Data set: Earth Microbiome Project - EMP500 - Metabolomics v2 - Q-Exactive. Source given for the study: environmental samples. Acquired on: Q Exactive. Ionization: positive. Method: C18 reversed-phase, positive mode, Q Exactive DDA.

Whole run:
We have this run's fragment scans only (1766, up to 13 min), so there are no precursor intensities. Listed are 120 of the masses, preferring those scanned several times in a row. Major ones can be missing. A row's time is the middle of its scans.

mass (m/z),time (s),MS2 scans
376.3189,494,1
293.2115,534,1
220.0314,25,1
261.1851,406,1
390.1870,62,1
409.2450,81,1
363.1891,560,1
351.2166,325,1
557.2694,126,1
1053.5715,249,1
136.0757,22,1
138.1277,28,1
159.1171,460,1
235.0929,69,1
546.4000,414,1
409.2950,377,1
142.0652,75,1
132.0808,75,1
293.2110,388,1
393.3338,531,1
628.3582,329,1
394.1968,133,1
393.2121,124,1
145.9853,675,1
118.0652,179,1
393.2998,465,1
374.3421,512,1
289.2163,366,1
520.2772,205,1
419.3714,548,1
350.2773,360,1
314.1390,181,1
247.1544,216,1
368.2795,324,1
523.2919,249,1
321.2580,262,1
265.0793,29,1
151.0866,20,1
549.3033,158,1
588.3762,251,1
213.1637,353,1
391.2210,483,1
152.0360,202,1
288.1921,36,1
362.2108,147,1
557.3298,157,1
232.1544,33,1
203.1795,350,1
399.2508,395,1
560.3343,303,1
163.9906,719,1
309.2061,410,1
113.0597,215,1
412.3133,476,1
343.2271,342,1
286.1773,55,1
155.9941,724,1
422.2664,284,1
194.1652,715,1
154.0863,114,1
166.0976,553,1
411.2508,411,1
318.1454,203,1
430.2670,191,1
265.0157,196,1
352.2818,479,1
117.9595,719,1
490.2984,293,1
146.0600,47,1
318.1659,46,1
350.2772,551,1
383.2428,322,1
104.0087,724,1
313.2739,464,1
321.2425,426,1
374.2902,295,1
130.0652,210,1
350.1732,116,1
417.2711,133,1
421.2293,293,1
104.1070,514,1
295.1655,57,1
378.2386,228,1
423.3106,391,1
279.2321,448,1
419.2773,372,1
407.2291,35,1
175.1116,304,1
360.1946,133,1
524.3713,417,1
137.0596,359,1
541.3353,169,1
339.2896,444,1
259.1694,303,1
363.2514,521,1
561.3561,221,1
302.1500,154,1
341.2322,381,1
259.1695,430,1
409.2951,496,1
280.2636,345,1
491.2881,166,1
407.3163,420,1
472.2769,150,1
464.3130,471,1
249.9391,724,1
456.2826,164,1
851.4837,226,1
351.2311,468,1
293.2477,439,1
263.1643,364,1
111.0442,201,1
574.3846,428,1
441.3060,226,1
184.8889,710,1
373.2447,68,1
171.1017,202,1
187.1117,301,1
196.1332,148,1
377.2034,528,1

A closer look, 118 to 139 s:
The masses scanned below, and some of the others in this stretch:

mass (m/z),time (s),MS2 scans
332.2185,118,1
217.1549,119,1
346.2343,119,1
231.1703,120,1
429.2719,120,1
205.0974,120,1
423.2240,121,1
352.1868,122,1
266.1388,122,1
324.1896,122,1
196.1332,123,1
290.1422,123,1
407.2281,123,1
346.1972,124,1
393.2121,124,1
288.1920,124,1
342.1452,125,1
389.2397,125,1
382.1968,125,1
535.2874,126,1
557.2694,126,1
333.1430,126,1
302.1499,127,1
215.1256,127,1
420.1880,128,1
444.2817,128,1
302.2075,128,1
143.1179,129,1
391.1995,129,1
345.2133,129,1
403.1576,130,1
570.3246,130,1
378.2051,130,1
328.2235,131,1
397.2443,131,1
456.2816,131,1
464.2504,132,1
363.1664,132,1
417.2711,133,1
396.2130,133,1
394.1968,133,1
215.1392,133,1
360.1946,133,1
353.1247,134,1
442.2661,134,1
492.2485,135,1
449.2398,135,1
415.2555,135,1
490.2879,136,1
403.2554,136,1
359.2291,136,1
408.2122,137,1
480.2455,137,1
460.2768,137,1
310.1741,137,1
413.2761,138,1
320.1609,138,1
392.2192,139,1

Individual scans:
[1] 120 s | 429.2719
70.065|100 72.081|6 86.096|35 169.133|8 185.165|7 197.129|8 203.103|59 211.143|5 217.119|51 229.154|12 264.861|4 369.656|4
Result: Peaks explained: 229.154 C11H21N2O3+, 217.119 C9H17N2O4+, 203.103 C8H15N2O4+, 169.133 C9H17N2O+, 86.096 C5H12N+, 70.065 C4H8N+. C20H37N4O6+; most likely C20H36N4O6 as [M+H]+. No structure assigned. Class: Polypeptides.

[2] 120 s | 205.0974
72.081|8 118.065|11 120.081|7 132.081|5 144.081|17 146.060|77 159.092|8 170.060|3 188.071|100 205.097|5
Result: Fragments: 188.071 C11H10NO2+, 146.060 C9H8NO+, 144.081 C10H10N+. [M+H]+, C11H12N2O2, NC(Cc1c[nH]c2ccccc12)C(=O)O, Tryptophan [level 2] Ambiguous: O=C(O)CNCc1c[nH]c2ccccc12 fits too.

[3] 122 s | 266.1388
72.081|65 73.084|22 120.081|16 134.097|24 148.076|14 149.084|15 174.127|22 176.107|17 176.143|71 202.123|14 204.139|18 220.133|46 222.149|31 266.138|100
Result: Assigned product ions: 176.143 C12H18N+, 72.081 C4H10N+. Composition C14H20NO4+; not identified further.

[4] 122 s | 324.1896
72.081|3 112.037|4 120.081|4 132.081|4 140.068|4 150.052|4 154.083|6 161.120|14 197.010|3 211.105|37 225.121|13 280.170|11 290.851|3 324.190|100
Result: Assigned product ions: 225.121 C9H18N2NaO3+, 211.105 C8H16N2NaO3+. C14H27N3NaO4+; most likely C14H27N3O4 as [M+Na]+. No structure assigned.

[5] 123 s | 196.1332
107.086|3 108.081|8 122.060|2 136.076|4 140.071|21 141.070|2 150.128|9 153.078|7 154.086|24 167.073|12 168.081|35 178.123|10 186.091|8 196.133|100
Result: Losses from the precursor: H2O to 178.123, C3H6 to 154.086, CH2O2 to 150.128, C4H8 to 140.071. Composition C11H18NO2+; not identified further.

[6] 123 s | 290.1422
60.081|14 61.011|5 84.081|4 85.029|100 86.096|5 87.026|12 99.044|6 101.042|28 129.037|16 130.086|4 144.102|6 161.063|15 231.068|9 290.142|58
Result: Fragment formulas: 161.063 C7H13O2S+, 129.037 C6H9OS+, 101.042 C5H9S+, 87.026 C4H7S+, 85.029 C4H5O2+, 60.081 C3H10N+. Composition C13H24NO4S+; not identified further.
Possible structures for C13H23NO4S [M+H]+ (probability):
  C[N+](C)(C)CC(CC(=O)[O-])OC(=O)CC1(CS)CC1 (in silico) (0.14)
  CC(=S)C(C)CC(=O)OC(CC(=O)[O-])C[N+](C)(C)C (0.08)
  something else (0.78)

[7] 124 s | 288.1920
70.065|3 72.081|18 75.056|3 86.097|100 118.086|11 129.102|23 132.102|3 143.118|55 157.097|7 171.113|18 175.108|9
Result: Assigned product ions: 171.113 C8H15N2O2+, 143.118 C7H15N2O+, 129.102 C6H13N2O+, 86.097 C5H12N+. C13H26N3O4+; most likely C13H25N3O4 as [M+H]+. No structure assigned.
Possible structures for C13H25N3O4 [M+H]+ (probability):
  Gly-Ile-Val, CCC(C)C(NC(=O)CN)C(=O)NC(C(=O)O)C(C)C (0.23)
  Gly-Leu-Val, CC(C)CC(NC(=O)CN)C(=O)NC(C(=O)O)C(C)C (0.07)
  something else (0.70)

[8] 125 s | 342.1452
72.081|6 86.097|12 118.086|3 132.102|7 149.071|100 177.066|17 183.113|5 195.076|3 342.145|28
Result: Tentative composition C18H20N3O4+. Class: Carboxylic acids and derivatives.

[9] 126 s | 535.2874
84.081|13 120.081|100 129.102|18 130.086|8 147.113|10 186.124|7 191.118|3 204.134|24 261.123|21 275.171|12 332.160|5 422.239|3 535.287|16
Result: Fragment formulas: 261.123 C14H17N2O3+, 204.134 C8H18N3O3+, 129.102 C6H13N2O+, 120.081 C8H10N+. C25H39N6O7+; most likely C25H38N6O7 as [M+H]+. No structure assigned.
Possible structures for C25H38N6O7 [M+H]+ (probability):
  CC(=O)NC(C)C(=O)NC(Cc1ccccc1)C(=O)NC(C)C(=O)NCC(=O)NC(CCCCN)C(=O)O (in silico) (0.20)
  something else (0.80)

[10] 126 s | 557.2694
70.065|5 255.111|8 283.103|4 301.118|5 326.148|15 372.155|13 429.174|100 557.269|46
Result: Appears at about the same time as scan 9, and together they fit one molecule, C25H38N6O7, as [M+H]+ there and [M+Na]+ here. That would make the ion C25H38N6NaO7+.
Possible structures for C25H38N6O7 [M+Na]+ (probability):
  CC(NC(=O)C(Cc1ccc(O)cc1)NC(=O)C1CCCN1)C(=O)NCC(=O)NC(CCCCN)C(=O)O (in silico) (0.18)
  something else (0.82)

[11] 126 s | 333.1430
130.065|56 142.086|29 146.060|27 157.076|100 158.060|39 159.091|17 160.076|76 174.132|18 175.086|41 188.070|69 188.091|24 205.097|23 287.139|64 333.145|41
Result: Fragments: 188.070 C11H10NO2+, 160.076 C10H10NO+, 157.076 C10H9N2+. C17H21N2O5+; most likely C17H20N2O5 as [M+H]+. No structure assigned.
Possible structures for C17H20N2O5 [M+H]+ (probability):
  CC(C)CC1(C(=O)O)NC(C(=O)O)CC12C(=O)Nc1ccccc12 (in silico) (0.12)
  something else (0.88)

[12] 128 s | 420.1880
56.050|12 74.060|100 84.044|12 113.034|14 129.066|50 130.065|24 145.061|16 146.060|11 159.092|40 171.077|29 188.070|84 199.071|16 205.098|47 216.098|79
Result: Assigned product ions: 216.098 C8H14N3O4+, 188.070 C11H10NO2+, 74.060 C3H8NO+. Likely CC(O)C(N)C(=O)NC(CC(N)=O)C(=O)NC(Cc1c[nH]c2ccccc12)C(=O)O or a close isomer (C19H25N5O6, [M+H]+).

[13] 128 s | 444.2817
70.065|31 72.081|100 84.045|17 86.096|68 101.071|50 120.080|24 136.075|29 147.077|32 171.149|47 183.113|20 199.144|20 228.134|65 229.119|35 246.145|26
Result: Tentative composition C20H38N5O6+. This ion alone may not settle the call.

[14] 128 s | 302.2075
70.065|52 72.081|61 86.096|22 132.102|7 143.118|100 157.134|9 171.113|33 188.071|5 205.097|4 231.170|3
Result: C14H28N3O4+; most likely C14H27N3O4 as [M+H]+. No structure assigned.
Possible structures for C14H27N3O4 [M+H]+ (probability):
  Ala-Val-Ile, CCC(C)C(NC(=O)C(NC(=O)C(C)N)C(C)C)C(=O)O (0.18)
  Ala-Val-Leu, CC(C)CC(NC(=O)C(NC(=O)C(C)N)C(C)C)C(=O)O (0.12)
  something else (0.70)

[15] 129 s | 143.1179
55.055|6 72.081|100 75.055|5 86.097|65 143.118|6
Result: Fragments: 86.097 C5H12N+, 72.081 C4H10N+. Composition C7H15N2O+; not identified further. Possibly formed in the source.

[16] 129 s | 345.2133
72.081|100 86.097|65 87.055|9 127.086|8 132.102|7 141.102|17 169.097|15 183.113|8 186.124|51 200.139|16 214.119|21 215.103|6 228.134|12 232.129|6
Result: Peaks explained: 86.097 C5H12N+, 72.081 C4H10N+. C15H29N4O5+; most likely C15H28N4O5 as [M+H]+. No structure assigned.
Possible structures for C15H28N4O5 [M+H]+ (probability):
  Val-Asn-Ile, CCC(C)C(NC(=O)C(CC(N)=O)NC(=O)C(N)C(C)C)C(=O)O (0.17)
  Val-Asn-Leu, CC(C)CC(NC(=O)C(CC(N)=O)NC(=O)C(N)C(C)C)C(=O)O (0.14)
  something else (0.69)

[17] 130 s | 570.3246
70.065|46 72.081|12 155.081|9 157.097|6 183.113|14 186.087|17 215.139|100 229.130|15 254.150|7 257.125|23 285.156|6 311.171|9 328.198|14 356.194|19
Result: Peaks explained: 215.139 C10H19N2O3+, 70.065 C4H8N+. C25H44N7O8+; most likely C25H43N7O8 as [M+H]+. No structure assigned. Class: Polypeptides.
Possible structures for C25H43N7O8 [M+H]+ (probability):
  CC(N)C(=O)NCC(=O)NCC(=O)NC(C)C(=O)NC(C(=O)N1CCCC1C(=O)NC(C(=O)O)C(C)C)C(C)C (in silico) (0.07)
  CC(NC(=O)CN)C(=O)NCC(=O)NC(C)C(=O)NC(C(=O)N1CCCC1C(=O)NC(C(=O)O)C(C)C)C(C)C (in silico) (0.03)
  something else (0.90)

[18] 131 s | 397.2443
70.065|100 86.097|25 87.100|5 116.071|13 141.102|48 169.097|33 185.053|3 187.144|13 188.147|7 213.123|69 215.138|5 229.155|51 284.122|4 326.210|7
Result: Assigned product ions: 213.123 C10H17N2O3+, 70.065 C4H8N+. C19H33N4O5+; most likely C19H32N4O5 as [M+H]+. No structure assigned.

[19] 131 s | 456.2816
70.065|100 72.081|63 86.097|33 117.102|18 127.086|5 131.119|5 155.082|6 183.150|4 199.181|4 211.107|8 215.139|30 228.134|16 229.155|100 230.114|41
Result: Assigned product ions: 230.114 C9H16N3O4+, 229.155 C11H21N2O3+, 215.139 C10H19N2O3+, 86.097 C5H12N+, 72.081 C4H10N+, 70.065 C4H8N+. Composition C21H38N5O6+; not identified further.

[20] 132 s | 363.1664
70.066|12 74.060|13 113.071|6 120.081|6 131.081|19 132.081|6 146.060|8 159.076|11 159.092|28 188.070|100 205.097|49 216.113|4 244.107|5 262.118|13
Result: [M+H]+ of C17H22N4O5; a weak lead is CC(O)C(N)C(=O)NCC(=O)NC(Cc1c[nH]c2ccccc12)C(=O)O or something close to it.

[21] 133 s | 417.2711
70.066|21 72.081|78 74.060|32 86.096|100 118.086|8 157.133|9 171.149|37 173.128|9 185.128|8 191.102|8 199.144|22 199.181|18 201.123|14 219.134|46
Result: Fragment formulas: 219.134 C9H19N2O4+, 86.096 C5H12N+, 72.081 C4H10N+. C19H37N4O6+; most likely C19H36N4O6 as [M+H]+. No structure assigned. Class: Polypeptides.
Possible structures for C19H36N4O6 [M+H]+ (probability):
  CCC(C)C(NC(=O)C(NC(=O)C(N)C(C)C)C(C)C)C(=O)NC(CO)C(=O)O (in silico) (0.08)
  CC(C)CC(NC(=O)C(NC(=O)C(N)C(C)C)C(C)C)C(=O)NC(CO)C(=O)O (in silico) (0.03)
  something else (0.89)

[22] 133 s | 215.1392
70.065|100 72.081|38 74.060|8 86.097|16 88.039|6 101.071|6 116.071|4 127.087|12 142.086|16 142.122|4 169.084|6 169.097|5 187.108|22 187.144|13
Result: Fragments: 187.108 C8H15N2O3+, 86.097 C5H12N+, 72.081 C4H10N+, 70.065 C4H8N+. Composition C10H19N2O3+; not identified further.

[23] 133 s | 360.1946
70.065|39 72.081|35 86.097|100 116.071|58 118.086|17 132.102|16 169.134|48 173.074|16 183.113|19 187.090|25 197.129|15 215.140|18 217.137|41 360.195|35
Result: Assigned product ions: 217.137 C10H21N2OS+, 169.134 C9H17N2O+, 116.071 C5H10NO2+, 86.097 C5H12N+, 72.081 C4H10N+, 70.065 C4H8N+. C16H30N3O4S+; most likely C16H29N3O4S as [M+H]+. No structure assigned. Class: Carboxylic acids and derivatives.
Possible structures for C16H29N3O4S [M+H]+ (probability):
  Ile-Met-Pro, CCC(C)C(N)C(=O)NC(CCSC)C(=O)N1CCCC1C(=O)O (0.10)
  something else (0.90)

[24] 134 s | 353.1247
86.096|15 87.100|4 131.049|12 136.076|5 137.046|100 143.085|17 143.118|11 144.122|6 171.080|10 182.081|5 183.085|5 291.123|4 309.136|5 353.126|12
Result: Fragments: 171.080 C12H11O+, 143.085 C11H11+, 137.046 C5H5N4O+, 131.049 C9H7O+. Tentative composition C18H17N4O4+.
Possible structures for C18H16N4O4 [M+H]+ (probability):
  O=C(O)c1ccc(NN=C2NC(=O)C(Cc3ccccc3)C(=O)N2)cc1 (0.32)
  CC(Oc1ccc2ccccc2c1)C(=O)NNC(=O)c1ccc(=O)[nH]n1 (0.07)
  something else (0.61)

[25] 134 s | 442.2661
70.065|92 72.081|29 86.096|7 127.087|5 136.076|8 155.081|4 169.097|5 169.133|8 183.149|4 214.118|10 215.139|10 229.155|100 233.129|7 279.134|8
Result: Peaks explained: 229.155 C11H21N2O3+, 70.065 C4H8N+. C20H36N5O6+; most likely C20H35N5O6 as [M+H]+. No structure assigned.
Possible structures for C20H35N5O6 [M+H]+ (probability):
  CCC(C)C(NC(=O)C1CCCN1C(=O)C(NC(=O)C(N)CC(N)=O)C(C)C)C(=O)O (in silico) (0.10)
  CC(C)CC(NC(=O)C1CCCN1C(=O)C(NC(=O)C(N)CC(N)=O)C(C)C)C(=O)O (in silico) (0.05)
  something else (0.85)

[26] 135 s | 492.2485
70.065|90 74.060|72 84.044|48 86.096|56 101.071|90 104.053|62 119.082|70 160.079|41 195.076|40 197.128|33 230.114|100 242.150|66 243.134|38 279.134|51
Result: Assigned ions: 230.114 C9H16N3O4+, 101.071 C4H9N2O+, 70.065 C4H8N+. C20H38N5O7S+; most likely C20H37N5O7S as [M+H]+. No structure assigned.
Possible structures for C20H37N5O7S [M+H]+ (probability):
  CSCCC(NC(=O)C(CC(C)C)NC(=O)C(CCC(N)=O)NC(=O)C(N)C(C)O)C(=O)O (in silico) (0.11)
  CCC(C)C(NC(=O)C(CCC(N)=O)NC(=O)C(N)C(C)O)C(=O)NC(CCSC)C(=O)O (in silico) (0.07)
  something else (0.82)

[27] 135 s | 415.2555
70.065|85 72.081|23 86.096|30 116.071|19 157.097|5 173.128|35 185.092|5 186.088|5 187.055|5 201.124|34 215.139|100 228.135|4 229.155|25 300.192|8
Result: Fragment formulas: 215.139 C10H19N2O3+, 201.124 C9H17N2O3+, 173.128 C8H17N2O2+, 70.065 C4H8N+. C19H35N4O6+; most likely C19H34N4O6 as [M+H]+. No structure assigned.
Possible structures for C19H34N4O6 [M+H]+ (probability):
  CCC(C)C(NC(=O)C(N)CO)C(=O)N1CCCC1C(=O)NC(C(=O)O)C(C)C (in silico) (0.08)
  CC(C)CC(NC(=O)C(N)CO)C(=O)N1CCCC1C(=O)NC(C(=O)O)C(C)C (in silico) (0.04)
  something else (0.88)

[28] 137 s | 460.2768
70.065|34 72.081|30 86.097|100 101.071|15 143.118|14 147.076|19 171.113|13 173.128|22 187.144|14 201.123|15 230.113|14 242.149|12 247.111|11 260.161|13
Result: Peaks explained: 173.128 C8H17N2O2+, 147.076 C5H11N2O3+, 101.071 C4H9N2O+, 86.097 C5H12N+, 72.081 C4H10N+, 70.065 C4H8N+. C20H38N5O7+; most likely C20H37N5O7 as [M+H]+. No structure assigned.

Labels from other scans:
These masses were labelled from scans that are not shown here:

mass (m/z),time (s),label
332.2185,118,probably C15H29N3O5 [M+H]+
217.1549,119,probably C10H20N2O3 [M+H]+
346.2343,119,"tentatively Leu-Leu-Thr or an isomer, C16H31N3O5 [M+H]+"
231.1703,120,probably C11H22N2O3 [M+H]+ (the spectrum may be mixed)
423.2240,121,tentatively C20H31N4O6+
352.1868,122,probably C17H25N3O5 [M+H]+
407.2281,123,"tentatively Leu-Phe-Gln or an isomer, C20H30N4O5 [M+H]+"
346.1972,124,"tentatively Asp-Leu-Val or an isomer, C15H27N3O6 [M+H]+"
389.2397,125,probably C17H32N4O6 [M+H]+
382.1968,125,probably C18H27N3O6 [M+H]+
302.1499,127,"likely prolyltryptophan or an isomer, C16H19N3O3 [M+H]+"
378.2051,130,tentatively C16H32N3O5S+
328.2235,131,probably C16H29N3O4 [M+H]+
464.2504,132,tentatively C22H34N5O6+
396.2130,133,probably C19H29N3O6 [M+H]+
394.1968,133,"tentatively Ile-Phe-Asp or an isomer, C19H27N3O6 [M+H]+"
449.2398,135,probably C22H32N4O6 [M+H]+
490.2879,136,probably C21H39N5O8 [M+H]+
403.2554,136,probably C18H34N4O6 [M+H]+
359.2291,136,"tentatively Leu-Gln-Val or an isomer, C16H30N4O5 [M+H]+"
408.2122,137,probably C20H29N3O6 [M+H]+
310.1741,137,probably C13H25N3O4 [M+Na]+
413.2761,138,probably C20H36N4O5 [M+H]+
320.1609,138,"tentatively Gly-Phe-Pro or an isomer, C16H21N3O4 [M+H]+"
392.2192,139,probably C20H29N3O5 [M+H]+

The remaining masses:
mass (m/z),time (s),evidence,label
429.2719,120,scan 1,probably C20H36N4O6 [M+H]+
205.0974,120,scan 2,"putatively Tryptophan or an isomer, C11H12N2O2 [M+H]+"
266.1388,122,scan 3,C14H20NO4+
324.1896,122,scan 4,probably C14H27N3O4 [M+Na]+
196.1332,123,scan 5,C11H18NO2+
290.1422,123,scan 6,C13H24NO4S+
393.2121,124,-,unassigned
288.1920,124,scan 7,probably C13H25N3O4 [M+H]+
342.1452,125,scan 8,tentatively C18H20N3O4+
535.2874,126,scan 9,probably C25H38N6O7 [M+H]+
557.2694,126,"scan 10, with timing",probably [M+Na]+ of the molecule that gives 535.2874 (C25H38N6O7)
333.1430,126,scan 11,probably C17H20N2O5 [M+H]+
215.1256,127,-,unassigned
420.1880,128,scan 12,"likely CC(O)C(N)C(=O)NC(CC(N)=O)C(=O)NC(Cc1c[nH]c2ccccc12)C(=O)O or an isomer, C19H25N5O6 [M+H]+"
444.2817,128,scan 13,tentatively C20H38N5O6+
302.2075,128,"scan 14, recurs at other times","probably C14H27N3O4 [M+H]+ (perhaps background, or a peak's tail)"
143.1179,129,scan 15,C7H15N2O+
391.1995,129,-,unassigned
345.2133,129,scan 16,probably C15H28N4O5 [M+H]+
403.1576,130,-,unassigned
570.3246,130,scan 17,probably C25H43N7O8 [M+H]+
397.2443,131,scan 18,probably C19H32N4O5 [M+H]+
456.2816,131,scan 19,C21H38N5O6+
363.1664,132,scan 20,"tentatively CC(O)C(N)C(=O)NCC(=O)NC(Cc1c[nH]c2ccccc12)C(=O)O or an isomer, C17H22N4O5 [M+H]+"
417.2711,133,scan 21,probably C19H36N4O6 [M+H]+
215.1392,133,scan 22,C10H19N2O3+
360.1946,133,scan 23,probably C16H29N3O4S [M+H]+
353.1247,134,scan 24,tentatively C18H17N4O4+
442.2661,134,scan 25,probably C20H35N5O6 [M+H]+
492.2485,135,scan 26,probably C20H37N5O7S [M+H]+
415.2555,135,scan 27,probably C19H34N4O6 [M+H]+
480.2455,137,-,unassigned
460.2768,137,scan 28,probably C20H37N5O7 [M+H]+

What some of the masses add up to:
- At 126 s, 2 masses probably come from one molecule, C25H38N6O7: 535.2874 [M+H]+ and 557.2694 [M+Na]+.